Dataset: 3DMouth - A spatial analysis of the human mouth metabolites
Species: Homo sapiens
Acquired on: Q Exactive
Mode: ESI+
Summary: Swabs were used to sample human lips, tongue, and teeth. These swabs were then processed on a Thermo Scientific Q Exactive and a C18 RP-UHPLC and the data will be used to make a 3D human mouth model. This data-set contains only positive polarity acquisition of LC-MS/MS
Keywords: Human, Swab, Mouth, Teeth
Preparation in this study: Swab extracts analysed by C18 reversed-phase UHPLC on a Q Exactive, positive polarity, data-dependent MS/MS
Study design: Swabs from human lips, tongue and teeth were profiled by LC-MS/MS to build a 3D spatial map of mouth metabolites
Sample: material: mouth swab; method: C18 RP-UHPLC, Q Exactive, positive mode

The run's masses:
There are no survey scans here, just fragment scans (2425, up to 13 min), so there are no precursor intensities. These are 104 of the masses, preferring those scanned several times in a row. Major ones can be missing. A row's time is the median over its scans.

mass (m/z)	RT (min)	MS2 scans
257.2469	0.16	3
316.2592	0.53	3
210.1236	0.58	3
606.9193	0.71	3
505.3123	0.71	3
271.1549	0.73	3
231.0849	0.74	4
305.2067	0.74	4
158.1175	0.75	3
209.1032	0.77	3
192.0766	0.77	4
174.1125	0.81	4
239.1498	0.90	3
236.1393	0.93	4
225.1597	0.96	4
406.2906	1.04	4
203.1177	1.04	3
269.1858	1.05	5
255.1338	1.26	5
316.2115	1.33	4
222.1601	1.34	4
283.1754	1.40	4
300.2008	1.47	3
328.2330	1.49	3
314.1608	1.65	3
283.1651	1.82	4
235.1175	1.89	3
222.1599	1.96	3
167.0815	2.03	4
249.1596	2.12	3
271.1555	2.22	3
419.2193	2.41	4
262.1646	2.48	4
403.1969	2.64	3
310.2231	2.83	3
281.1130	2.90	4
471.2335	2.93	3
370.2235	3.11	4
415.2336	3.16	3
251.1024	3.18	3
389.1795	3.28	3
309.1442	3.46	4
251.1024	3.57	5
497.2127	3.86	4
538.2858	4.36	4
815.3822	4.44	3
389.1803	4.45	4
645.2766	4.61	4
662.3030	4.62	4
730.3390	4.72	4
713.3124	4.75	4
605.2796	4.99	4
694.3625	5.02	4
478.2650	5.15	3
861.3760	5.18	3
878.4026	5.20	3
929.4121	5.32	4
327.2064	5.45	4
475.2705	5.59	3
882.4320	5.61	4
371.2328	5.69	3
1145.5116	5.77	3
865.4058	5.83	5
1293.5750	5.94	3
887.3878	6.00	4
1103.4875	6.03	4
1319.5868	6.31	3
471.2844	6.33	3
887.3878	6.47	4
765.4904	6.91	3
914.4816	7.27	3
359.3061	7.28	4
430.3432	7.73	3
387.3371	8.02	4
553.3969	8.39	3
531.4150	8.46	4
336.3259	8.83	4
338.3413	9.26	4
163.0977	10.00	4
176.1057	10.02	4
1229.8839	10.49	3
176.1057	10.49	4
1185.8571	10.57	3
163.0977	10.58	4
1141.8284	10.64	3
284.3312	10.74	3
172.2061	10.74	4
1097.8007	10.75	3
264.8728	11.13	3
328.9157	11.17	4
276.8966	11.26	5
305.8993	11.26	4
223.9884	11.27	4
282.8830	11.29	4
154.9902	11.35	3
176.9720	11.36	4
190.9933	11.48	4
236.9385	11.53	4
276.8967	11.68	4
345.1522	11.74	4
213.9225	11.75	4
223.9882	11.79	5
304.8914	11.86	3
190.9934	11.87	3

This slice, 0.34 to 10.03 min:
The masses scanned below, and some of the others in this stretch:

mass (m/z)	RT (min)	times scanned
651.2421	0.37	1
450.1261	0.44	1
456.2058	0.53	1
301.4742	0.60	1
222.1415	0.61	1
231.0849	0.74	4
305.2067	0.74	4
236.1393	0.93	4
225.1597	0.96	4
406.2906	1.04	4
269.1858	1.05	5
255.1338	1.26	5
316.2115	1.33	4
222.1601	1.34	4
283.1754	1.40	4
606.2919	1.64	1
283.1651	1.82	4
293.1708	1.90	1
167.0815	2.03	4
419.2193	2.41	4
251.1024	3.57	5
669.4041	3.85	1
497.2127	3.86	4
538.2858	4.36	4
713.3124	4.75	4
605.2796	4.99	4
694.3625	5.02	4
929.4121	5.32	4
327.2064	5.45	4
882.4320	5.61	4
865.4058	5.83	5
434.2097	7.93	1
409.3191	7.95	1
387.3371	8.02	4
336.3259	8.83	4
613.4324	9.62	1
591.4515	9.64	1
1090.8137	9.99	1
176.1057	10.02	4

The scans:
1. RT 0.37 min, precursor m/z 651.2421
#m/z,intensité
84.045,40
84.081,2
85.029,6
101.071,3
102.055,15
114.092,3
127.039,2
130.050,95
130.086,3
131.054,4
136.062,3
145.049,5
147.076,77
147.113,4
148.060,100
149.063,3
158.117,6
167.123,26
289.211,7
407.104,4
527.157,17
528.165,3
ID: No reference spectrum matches. No confident formula. Low-mass fragments fit 102.055 C4H8NO2+, 85.029 C4H5O2+, 84.045 C4H6NO+. Possible markers: 84.045 (glutamate or glutamine fragment).

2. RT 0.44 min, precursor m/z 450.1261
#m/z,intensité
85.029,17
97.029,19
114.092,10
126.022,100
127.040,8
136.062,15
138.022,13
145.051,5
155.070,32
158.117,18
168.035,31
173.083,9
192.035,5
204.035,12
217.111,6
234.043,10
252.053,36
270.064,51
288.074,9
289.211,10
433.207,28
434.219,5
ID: Ion C14H28NO13S+, likely [M+H]+ of C14H27NO13S; structure open.
Peak assignments: 85.029 = C4H5O2+; 97.029 = C5H5O2+; 114.092 = C6H12NO+; 126.022 = C2H8NO3S+; 127.040 = C6H7O3+; 136.062 = C4H10NO4+; 138.022 = C3H8NO3S+; 145.051 = C6H9O4+; 158.117 = C8H16NO2+; 192.035 = C6H10NO4S+; 204.035 = C3H10NO9+; 270.064 = C8H16NO7S+; 288.074 = C8H18NO8S+

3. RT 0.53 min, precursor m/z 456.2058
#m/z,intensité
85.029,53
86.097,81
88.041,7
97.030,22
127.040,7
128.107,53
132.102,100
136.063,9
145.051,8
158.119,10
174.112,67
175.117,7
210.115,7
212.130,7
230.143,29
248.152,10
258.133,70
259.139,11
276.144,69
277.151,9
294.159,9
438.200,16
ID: Ion C18H34NO12+, likely [M+H]+ of C18H33NO12; structure open.
Structure candidates for C18H33NO12 [M+H]+, most likely first: CC(C)CC(NC1OC(CO)C(OC2OC(CO)C(O)C(O)C2O)C(O)C1O)C(=O)O, p=17%; none of these, p=83%
Peak assignments: 85.029 = C4H5O2+; 86.097 = C5H12N+; 88.041 = C3H6NO2+; 97.030 = C5H5O2+; 127.040 = C6H7O3+; 128.107 = C7H14NO+; 132.102 = C6H14NO2+; 145.051 = C6H9O4+; 158.119 = C8H16NO2+; 174.112 = C8H16NO3+; 210.115 = C11H16NO3+; 212.130 = C11H18NO3+; 248.152 = C11H22NO5+; 258.133 = C12H20NO5+; 276.144 = C12H22NO6+; 438.200 = C18H32NO11+

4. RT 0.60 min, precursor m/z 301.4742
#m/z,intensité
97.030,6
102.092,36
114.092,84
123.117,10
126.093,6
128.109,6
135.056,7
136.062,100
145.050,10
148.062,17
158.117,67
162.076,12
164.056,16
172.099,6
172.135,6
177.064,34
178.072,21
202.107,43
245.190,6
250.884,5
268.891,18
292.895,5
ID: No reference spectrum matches. No confident formula.

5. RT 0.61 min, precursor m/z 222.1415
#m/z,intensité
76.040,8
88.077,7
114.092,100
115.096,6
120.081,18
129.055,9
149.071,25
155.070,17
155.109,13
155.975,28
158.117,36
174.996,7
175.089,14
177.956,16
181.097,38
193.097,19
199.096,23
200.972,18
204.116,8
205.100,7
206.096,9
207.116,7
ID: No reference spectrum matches. No confident formula.

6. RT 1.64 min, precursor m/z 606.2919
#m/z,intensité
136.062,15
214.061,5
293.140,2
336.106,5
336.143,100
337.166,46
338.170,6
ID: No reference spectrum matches. Ranked ion formulas (unconfirmed): C31H44NO11+ 0.15.

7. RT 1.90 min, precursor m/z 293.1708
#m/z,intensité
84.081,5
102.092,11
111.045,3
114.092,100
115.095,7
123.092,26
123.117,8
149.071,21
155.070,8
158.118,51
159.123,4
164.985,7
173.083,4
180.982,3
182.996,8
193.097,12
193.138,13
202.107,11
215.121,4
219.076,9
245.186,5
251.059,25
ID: The ion is C12H25N2O6+. This ion alone may not settle the call.
Peak assignments: 84.081 = C5H10N+; 102.092 = C5H12NO+; 114.092 = C6H12NO+; 123.092 = C7H11N2+; 123.117 = C9H15+; 149.071 = C8H9N2O+; 158.118 = C8H16NO2+; 173.083 = C8H13O4+; 193.097 = C10H13N2O2+; 202.107 = C9H16NO4+

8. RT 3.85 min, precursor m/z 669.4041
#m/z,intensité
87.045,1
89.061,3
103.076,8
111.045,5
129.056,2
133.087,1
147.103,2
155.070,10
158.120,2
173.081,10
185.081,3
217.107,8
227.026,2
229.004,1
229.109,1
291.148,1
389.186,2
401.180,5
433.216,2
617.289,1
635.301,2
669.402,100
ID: Ion C30H62NaO14+, likely [M+Na]+ of C30H62O14; structure open. This ion alone may not settle the call.
Peak assignments: 87.045 = C4H7O2+; 89.061 = C4H9O2+; 103.076 = C5H11O2+; 111.045 = C6H7O2+; 129.056 = C6H9O3+; 133.087 = C6H13O3+; 147.103 = C7H15O3+; 173.081 = C8H13O4+; 229.109 = C11H17O5+; 669.402 = C30H62NaO14+ precursor

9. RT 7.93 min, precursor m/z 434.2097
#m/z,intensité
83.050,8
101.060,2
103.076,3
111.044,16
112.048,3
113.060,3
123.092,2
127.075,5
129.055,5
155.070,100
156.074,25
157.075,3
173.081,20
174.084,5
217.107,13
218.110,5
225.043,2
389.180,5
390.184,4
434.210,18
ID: [M+H]+ of C20H32O10; best candidate, uncertain: 1,4,7,14,17,20-hexaoxacyclohexacosane-8,13,21,26-tetrone, O=C1CCCCC(=O)OCCOCCOC(=O)CCCCC(=O)OCCOCCO1. Class: Carboxylic acids and derivatives. What was isolated is the M+1 isotope of that ion.

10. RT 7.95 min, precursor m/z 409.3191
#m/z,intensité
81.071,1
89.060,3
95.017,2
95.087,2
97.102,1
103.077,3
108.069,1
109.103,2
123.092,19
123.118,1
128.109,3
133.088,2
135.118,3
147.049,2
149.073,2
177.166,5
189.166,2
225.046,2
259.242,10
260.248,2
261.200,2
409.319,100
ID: Ion C25H42N2NaO+, likely [M+Na]+ of C25H42N2O; structure open. This ion alone may not settle the call.
Peak assignments: 81.071 = C6H9+; 95.087 = C7H11+; 97.102 = C7H13+; 109.103 = C8H13+; 123.092 = C7H11N2+; 123.118 = C9H15+; 128.109 = C7H14NO+; 135.118 = C10H15+; 149.073 = C8H9N2O+; 189.166 = C14H21+; 409.319 = C25H42N2NaO+ precursor

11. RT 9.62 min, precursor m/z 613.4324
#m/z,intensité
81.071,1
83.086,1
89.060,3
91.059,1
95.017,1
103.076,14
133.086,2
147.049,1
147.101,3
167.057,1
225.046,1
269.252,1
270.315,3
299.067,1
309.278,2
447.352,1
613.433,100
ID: Ion C32H62NaO9+, likely [M+Na]+ of C32H62O9; structure open.
Peak assignments: 81.071 = C6H9+; 83.086 = C6H11+; 103.076 = C5H11O2+; 147.101 = C7H15O3+; 613.433 = C32H62NaO9+ precursor

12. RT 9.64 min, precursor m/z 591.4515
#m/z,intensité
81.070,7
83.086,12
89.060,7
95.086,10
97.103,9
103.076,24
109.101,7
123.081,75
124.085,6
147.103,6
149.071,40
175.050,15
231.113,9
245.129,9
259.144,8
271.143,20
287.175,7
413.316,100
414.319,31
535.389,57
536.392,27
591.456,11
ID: Comes out with scan 11, and the two masses fit one molecule, C32H62O9, as [M+Na]+ there and [M+H]+ here. Without that clue: Ion C38H59N2O3+, likely [M+H]+ of C38H58N2O3; structure open.
Peak assignments: 81.070 = C6H9+; 83.086 = C6H11+; 95.086 = C7H11+; 97.103 = C7H13+; 103.076 = C5H11O2+; 109.101 = C8H13+; 123.081 = C8H11O+; 147.103 = C7H15O3+; 149.071 = C8H9N2O+; 175.050 = C9H7N2O2+; 231.113 = C13H15N2O2+; 245.129 = C14H17N2O2+; 259.144 = C15H19N2O2+; 271.143 = C16H19N2O2+; 287.175 = C17H23N2O2+; 413.316 = C26H41N2O2+; 535.389 = C34H51N2O3+; 591.456 = C38H59N2O3+ precursor

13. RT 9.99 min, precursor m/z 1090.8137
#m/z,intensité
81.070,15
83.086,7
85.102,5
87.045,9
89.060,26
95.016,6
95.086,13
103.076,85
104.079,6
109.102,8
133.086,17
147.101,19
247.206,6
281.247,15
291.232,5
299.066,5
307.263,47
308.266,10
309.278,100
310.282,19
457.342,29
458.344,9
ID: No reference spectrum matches. No confident formula. Low-mass fragments fit 109.102 C8H13+, 95.086 C7H11+, 89.060 C4H9O2+, 87.045 C4H7O2+, 85.102 C6H13+, 83.086 C6H11+, 81.070 C6H9+. Possible markers: 89.060 (polyethylene glycol unit).

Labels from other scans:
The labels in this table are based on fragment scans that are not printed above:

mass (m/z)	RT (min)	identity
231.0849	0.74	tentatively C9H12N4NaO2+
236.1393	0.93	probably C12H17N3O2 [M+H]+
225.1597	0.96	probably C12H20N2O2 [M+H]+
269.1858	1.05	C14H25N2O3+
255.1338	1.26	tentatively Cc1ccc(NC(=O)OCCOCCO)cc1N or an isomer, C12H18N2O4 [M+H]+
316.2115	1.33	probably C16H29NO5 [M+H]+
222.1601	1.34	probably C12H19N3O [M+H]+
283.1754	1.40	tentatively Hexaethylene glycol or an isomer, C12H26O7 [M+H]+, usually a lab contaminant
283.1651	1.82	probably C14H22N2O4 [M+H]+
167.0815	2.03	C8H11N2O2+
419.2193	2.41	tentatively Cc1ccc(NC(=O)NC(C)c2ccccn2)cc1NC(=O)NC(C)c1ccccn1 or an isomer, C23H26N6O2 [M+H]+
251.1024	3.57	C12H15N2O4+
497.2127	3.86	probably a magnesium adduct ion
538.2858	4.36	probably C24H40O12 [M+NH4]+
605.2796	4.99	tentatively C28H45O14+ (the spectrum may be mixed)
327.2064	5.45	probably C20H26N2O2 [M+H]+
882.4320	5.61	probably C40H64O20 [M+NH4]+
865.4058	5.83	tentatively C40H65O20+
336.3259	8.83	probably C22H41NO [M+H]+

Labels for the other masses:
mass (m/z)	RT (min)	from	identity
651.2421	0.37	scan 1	unknown
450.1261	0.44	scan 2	probably C14H27NO13S [M+H]+
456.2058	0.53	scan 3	probably C18H33NO12 [M+H]+
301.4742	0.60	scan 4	unknown
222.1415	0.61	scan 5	unknown
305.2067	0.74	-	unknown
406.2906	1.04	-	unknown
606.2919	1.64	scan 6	unknown
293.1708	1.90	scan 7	probably C12H25N2O6+
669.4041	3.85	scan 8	probably C30H62O14 [M+Na]+
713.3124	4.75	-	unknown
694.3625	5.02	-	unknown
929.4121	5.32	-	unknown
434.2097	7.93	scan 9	perhaps an isotope peak of C20H33O10+
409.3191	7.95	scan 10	probably C25H42N2O [M+Na]+
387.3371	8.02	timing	probably [M+H]+ of the molecule that gives 409.3191 (C25H42N2O)
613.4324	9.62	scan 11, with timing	probably C32H62O9 [M+Na]+, though it may just be [M+Na]+ of the molecule that gives 591.4515 (C38H58N2O3)
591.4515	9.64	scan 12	probably C38H58N2O3 [M+H]+
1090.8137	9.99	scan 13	unknown
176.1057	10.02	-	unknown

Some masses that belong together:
- At 7.95 min, 2 masses probably come from one molecule, C25H42N2O: 409.3191 [M+Na]+ and 387.3371 [M+H]+.